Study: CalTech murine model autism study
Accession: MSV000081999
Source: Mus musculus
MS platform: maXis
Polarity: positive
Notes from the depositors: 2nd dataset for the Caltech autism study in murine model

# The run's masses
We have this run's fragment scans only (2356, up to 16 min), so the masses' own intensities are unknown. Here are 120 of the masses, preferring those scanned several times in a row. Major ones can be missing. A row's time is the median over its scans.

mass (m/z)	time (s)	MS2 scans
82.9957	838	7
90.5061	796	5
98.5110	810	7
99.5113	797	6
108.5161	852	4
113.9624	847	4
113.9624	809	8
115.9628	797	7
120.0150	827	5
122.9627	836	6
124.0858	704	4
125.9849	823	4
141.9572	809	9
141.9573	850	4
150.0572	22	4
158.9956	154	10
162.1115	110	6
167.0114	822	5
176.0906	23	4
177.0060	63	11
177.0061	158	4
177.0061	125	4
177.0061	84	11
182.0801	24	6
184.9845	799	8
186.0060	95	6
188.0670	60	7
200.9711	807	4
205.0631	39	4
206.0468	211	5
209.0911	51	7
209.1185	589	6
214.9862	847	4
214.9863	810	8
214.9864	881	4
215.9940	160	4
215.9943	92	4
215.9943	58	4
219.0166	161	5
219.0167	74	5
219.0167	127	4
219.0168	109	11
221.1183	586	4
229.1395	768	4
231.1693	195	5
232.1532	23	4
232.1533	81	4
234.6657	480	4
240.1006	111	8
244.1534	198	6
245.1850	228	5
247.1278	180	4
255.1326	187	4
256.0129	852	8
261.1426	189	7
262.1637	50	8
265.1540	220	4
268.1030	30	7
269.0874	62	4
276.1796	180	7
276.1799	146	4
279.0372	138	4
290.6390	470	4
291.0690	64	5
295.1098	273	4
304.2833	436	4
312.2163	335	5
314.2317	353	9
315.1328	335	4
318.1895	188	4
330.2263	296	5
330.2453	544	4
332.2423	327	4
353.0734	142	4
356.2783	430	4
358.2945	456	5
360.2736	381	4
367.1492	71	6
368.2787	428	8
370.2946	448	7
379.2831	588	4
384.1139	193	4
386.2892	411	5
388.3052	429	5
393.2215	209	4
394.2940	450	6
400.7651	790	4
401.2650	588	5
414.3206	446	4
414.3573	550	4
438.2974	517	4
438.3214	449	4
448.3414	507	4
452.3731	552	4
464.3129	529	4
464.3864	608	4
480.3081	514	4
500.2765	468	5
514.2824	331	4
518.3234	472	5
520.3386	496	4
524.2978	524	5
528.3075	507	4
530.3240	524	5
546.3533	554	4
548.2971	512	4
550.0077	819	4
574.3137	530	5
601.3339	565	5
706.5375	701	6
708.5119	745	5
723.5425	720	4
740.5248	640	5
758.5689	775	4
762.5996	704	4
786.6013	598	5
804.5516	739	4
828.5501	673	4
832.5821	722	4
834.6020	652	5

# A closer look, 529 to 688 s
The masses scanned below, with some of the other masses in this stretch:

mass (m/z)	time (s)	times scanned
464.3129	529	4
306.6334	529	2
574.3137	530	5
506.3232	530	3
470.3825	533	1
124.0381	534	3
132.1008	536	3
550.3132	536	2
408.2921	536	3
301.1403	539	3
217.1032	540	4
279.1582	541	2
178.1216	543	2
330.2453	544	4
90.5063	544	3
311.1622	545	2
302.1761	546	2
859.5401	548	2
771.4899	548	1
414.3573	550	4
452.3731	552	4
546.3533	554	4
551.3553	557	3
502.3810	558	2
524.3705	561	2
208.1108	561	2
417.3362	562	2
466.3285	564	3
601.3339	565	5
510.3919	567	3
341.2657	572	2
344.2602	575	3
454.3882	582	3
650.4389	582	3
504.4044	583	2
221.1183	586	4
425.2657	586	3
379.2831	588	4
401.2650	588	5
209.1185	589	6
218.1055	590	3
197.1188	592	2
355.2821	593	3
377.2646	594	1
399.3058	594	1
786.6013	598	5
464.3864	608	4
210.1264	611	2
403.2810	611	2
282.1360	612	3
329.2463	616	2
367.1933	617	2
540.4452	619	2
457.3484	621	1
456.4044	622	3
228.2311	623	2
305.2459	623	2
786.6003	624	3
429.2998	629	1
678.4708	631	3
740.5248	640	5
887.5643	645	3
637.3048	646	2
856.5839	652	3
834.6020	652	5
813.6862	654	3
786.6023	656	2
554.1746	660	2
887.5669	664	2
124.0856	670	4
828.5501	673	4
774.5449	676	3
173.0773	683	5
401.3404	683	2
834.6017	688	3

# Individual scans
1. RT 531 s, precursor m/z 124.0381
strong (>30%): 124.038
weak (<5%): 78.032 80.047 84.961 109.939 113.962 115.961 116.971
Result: Likely formula C6H5NO2 ([M+H]+, ion C6H6NO2+).

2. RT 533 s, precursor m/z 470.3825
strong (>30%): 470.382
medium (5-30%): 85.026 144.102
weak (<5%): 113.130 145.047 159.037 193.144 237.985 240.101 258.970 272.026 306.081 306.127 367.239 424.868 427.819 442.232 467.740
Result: Ion formula probably C27H52NO5+.

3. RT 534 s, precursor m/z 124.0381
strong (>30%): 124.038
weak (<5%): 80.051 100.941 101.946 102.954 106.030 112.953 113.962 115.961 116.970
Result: Ion formula probably C6H6NO2+. A better scan would help confirm this.

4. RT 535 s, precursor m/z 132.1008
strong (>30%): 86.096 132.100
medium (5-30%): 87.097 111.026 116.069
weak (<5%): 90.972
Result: Likely formula C6H13NO2 ([M+H]+, ion C6H14NO2+). Class: Carboxylic acids and derivatives.
Possible structures for C6H13NO2 [M+H]+ (probability): Leucine, CC(C)CC(N)C(=O)O, p=0.30; not listed, p=0.70
Assigned peaks: 132.100 C6H14NO2+ precursor; 116.069 C5H10NO2+ (CH4 lost); 86.096 C5H12N+ (CH2O2 lost)

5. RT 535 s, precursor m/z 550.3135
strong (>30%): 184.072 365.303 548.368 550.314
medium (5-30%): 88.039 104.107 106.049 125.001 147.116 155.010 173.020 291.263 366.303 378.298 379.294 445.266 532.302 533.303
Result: Tentatively the lipid LPS 20:2 (C26H48NO9P, [M+H]+).
Assigned peaks: 550.314 C26H49NO9P+ precursor; 532.302 C26H47NO8P+ (H2O lost); 445.266 C23H42O6P+; 379.294 C20H44O4P+; 378.298 C23H40NO3+; 365.303 C23H41O3+; 184.072 C5H15NO4P+; 173.020 C3H10O6P+; 155.010 C3H8O5P+; 147.116 C11H15+; 106.049 C3H8NO3+; 104.107 C5H14NO+; 88.039 C3H6NO2+

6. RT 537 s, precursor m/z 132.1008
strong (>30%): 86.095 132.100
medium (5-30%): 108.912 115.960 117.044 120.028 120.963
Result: Likely formula C6H13NO2 ([M+H]+, ion C6H14NO2+). Class: Carboxylic acids and derivatives.
Possible structures for C6H13NO2 [M+H]+ (probability): Isoleucine, CCC(C)C(N)C(=O)O, p=0.18; not listed, p=0.82
Assigned peaks: 132.100 C6H14NO2+ precursor; 86.095 C5H12N+ (CH2O2 lost)

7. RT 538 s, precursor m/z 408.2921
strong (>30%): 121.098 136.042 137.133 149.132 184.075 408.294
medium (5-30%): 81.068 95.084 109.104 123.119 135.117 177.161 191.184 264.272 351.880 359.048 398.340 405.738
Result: Fragments with one fitting formula: 149.132 C11H17+, 135.117 C10H15+, 95.084 C7H11+. Formula: undetermined. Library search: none.

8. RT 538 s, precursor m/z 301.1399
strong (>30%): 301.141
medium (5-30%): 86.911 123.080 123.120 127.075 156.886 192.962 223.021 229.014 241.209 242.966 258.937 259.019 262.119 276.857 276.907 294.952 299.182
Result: Ion formula probably C16H22NaO4+. This ion alone may not settle the call. Much of the strong signal is not assigned to this ion.

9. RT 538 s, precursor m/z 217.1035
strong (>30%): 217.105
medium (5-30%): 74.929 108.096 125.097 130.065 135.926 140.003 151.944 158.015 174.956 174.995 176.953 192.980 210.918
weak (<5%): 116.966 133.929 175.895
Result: Likely inorganic or metal-containing ion. A better scan would help confirm this.

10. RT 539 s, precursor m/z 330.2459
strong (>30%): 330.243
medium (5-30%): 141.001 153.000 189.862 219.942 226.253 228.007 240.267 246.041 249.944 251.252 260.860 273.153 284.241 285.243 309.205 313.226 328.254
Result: Losses from the precursor: CH2O2 to 284.241. Formula: undetermined. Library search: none.

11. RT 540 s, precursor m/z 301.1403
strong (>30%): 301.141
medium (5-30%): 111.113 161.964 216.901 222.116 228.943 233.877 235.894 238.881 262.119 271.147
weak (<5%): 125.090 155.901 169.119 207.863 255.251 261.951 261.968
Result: Ion formula probably C16H22NaO4+.

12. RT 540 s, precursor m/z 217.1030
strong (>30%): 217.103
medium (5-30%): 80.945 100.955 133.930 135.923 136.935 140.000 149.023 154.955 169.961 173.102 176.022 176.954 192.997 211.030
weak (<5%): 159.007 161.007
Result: Likely inorganic or metal-containing ion. A better scan would help confirm this.

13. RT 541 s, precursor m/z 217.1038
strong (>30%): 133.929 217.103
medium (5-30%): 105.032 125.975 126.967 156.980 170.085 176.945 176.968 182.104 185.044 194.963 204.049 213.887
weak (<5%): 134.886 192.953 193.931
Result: Likely inorganic or metal-containing ion. A better scan would help confirm this.

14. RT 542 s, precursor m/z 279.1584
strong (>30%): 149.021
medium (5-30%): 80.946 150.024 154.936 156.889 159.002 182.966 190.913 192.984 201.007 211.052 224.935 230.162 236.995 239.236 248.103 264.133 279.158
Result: Likely formula C16H22O4 ([M+H]+, ion C16H23O4+). Much of the strong signal is not assigned to this ion.

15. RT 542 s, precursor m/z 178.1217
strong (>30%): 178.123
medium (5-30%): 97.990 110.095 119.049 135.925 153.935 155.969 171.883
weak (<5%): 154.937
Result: Losses from the precursor: C3H9N to 119.049. Fragments with one fitting formula: 110.095 C7H12N+. Formula: undetermined. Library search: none.

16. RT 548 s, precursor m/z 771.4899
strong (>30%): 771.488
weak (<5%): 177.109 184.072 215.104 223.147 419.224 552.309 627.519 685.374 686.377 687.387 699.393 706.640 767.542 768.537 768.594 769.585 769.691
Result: Ion formula probably C40H72N2O10P+.

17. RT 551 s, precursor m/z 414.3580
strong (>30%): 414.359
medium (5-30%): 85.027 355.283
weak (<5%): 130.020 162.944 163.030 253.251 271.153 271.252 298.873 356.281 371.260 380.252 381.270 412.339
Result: Losses from the precursor: C3H9N to 355.283. Candidate ion formulas, none certain: C24H48NO4+ 0.75. Under C24H48NO4+: fragment formulas: 355.283 C21H39O4+, 253.251 C17H33O+, 85.027 C4H5O2+. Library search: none.

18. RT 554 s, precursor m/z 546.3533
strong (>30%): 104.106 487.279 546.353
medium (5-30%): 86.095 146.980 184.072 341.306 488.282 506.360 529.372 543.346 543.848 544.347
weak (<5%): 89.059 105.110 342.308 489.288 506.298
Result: Likely the lipid LPC 18:0 (C26H54NO7P, [M+Na]+).
Assigned peaks: 546.353 C26H54NNaO7P+ precursor; 487.279 C23H45NaO7P+ (C3H9N lost); 341.306 C24H39N+•; 146.980 C2H5NaO4P+; 104.106 C5H14NO+; 86.095 C5H12N+

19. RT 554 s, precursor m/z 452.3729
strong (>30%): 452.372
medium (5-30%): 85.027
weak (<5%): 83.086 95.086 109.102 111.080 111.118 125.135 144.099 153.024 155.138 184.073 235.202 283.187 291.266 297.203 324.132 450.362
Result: Ion formula C27H50NO4+; adduct and structure open. A better scan would help confirm this.

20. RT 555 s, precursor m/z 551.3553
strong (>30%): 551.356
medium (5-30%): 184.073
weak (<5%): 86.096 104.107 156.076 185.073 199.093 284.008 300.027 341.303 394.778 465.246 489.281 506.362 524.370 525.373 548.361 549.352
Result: Fragments with one fitting formula: 104.107 C5H14NO+, 86.096 C5H12N+. Possible markers: 104.107 (choline). Formula: undetermined. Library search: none.

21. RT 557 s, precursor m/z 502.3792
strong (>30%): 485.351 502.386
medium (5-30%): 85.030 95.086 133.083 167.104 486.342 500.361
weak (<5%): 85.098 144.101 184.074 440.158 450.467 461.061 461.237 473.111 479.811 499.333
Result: Losses from the precursor: NH3 to 485.351. Candidate ion formulas, none certain: C33H48N3O+ 0.40. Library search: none.

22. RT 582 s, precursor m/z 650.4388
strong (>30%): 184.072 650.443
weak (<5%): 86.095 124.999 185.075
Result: Tentatively the lipid PC 25:1;O (C33H64NO9P, [M+H]+). A better scan would help confirm this.
Assigned peaks: 184.072 C5H15NO4P+

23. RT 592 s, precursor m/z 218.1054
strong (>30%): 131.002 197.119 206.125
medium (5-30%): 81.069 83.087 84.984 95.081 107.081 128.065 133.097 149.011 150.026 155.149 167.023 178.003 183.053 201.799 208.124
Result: Fragments with one fitting formula: 81.069 C6H9+. Formula: undetermined. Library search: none.

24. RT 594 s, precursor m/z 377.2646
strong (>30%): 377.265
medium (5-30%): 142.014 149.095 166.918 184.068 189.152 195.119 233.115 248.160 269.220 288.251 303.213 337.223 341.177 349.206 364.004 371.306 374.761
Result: Ion formula C21H38NaO4+; adduct and structure open. This ion alone may not settle the call.

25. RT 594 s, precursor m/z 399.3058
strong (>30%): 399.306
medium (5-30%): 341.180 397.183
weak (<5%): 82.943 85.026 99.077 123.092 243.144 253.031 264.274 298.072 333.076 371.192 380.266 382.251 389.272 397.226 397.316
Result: Fragments with one fitting formula: 123.092 C7H11N2+. Formula: undetermined. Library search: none.

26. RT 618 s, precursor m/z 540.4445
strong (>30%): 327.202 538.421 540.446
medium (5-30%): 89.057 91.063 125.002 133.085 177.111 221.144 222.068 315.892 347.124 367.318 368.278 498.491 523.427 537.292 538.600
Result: Likely formula C28H58O8 ([M+NH4]+, ion C28H62NO8+).

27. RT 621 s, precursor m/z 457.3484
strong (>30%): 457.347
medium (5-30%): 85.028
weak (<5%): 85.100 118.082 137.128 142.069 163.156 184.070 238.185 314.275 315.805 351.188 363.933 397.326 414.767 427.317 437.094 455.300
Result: Losses from the precursor: C2H4O2 to 397.326. Fragments with one fitting formula: 85.100 C6H13+, 85.028 C4H5O2+. Formula: undetermined. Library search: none.

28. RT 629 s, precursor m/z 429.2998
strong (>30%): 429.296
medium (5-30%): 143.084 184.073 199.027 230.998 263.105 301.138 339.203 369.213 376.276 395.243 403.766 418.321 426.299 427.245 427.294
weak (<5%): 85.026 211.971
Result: Fragments with one fitting formula: 143.084 C11H11+. Formula: undetermined. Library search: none.

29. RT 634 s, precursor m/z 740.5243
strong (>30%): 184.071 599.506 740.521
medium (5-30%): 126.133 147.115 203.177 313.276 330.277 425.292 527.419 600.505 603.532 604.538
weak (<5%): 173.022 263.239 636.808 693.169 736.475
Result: Ion formula probably C41H75NO8P+.

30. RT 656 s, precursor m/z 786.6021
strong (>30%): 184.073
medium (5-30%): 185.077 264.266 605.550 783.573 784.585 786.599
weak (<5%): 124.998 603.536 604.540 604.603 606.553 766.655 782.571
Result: phosphatidylcholine; PC 36:2; C44H84NO8P; [M+H]+.
Assigned peaks: 786.599 C44H85NO8P+ precursor; 264.266 C18H34N+; 184.073 C5H15NO4P+

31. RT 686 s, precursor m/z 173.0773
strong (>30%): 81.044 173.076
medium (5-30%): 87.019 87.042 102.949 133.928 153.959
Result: Possibly a dimer of the ion at 87.042. Fragments with one fitting formula: 87.042 C4H7O2+, 81.044 C4H5N2+. Formula: undetermined. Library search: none.

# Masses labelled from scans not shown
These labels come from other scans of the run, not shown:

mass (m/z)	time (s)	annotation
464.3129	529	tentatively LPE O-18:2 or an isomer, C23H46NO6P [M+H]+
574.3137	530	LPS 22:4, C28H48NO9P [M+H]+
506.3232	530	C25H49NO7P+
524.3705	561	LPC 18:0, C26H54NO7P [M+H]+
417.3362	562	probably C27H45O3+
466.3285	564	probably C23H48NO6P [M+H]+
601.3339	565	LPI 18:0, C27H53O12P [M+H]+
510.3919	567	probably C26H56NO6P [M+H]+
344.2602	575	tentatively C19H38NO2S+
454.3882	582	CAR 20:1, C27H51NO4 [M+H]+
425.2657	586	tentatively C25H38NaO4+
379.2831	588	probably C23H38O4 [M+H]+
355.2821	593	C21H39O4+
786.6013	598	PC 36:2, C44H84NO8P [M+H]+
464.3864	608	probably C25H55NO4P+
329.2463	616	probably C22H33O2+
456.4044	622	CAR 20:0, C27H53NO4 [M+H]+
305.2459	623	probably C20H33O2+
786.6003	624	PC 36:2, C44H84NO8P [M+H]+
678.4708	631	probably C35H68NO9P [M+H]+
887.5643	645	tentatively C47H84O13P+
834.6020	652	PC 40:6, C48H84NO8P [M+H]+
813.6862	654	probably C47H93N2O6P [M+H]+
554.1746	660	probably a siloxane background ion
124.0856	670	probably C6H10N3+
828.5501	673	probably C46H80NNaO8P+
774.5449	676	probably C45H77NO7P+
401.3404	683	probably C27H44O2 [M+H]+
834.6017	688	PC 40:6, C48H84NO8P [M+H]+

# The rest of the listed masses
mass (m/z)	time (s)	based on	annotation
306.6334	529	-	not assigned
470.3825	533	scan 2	tentatively C27H52NO5+
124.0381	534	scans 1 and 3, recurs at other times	probably C6H5NO2 [M+H]+ (perhaps background, or a peak's tail)
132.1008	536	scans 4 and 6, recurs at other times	probably C6H13NO2 [M+H]+ (perhaps background, or a peak's tail)
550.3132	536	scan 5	tentatively LPS 20:2, C26H48NO9P [M+H]+
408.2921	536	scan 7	not assigned
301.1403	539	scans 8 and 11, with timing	probably [M+Na]+ of the molecule that gives 279.1582 (C16H22O4)
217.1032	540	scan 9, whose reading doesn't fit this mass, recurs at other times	not assigned (perhaps background, or a peak's tail)
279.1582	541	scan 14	probably C16H22O4 [M+H]+ (the spectrum may be mixed)
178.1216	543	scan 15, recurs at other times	not assigned (perhaps background, or a peak's tail)
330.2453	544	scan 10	not assigned
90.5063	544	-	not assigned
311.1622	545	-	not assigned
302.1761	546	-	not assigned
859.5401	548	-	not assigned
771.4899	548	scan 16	tentatively C40H72N2O10P+
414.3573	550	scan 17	not assigned
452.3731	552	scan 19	probably C27H50NO4+
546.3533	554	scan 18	likely LPC 18:0, C26H54NO7P [M+Na]+
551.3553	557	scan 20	not assigned
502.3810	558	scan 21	not assigned
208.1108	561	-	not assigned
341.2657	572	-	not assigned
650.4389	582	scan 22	tentatively PC 25:1;O, C33H64NO9P [M+H]+
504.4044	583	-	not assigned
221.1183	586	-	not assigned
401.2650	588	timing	probably [M+Na]+ of the molecule that gives 379.2831 (C23H38O4)
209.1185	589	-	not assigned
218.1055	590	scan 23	not assigned
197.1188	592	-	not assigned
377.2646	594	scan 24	probably C21H38NaO4+
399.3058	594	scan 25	not assigned
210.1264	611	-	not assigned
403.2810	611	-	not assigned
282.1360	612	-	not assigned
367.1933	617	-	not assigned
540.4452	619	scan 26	probably C28H58O8 [M+NH4]+
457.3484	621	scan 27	not assigned
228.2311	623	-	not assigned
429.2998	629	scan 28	not assigned
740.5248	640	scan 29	tentatively C41H75NO8P+
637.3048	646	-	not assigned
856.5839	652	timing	probably [M+Na]+ of the molecule that gives 834.6020 (PC 40:6)
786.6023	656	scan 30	PC 36:2, C44H84NO8P [M+H]+
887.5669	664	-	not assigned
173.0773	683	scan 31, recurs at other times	not assigned (perhaps background, or a peak's tail)

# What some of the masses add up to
- At 541 s, 2 masses probably come from one molecule, C16H22O4: 279.1582 [M+H]+ and 301.1403 [M+Na]+.
- At 588 s, 2 masses probably come from one molecule, C23H38O4: 379.2831 [M+H]+ and 401.2650 [M+Na]+.
- At 652 s, 2 masses probably come from one molecule, PC 40:6 (C48H84NO8P): 834.6020 [M+H]+ and 856.5839 [M+Na]+.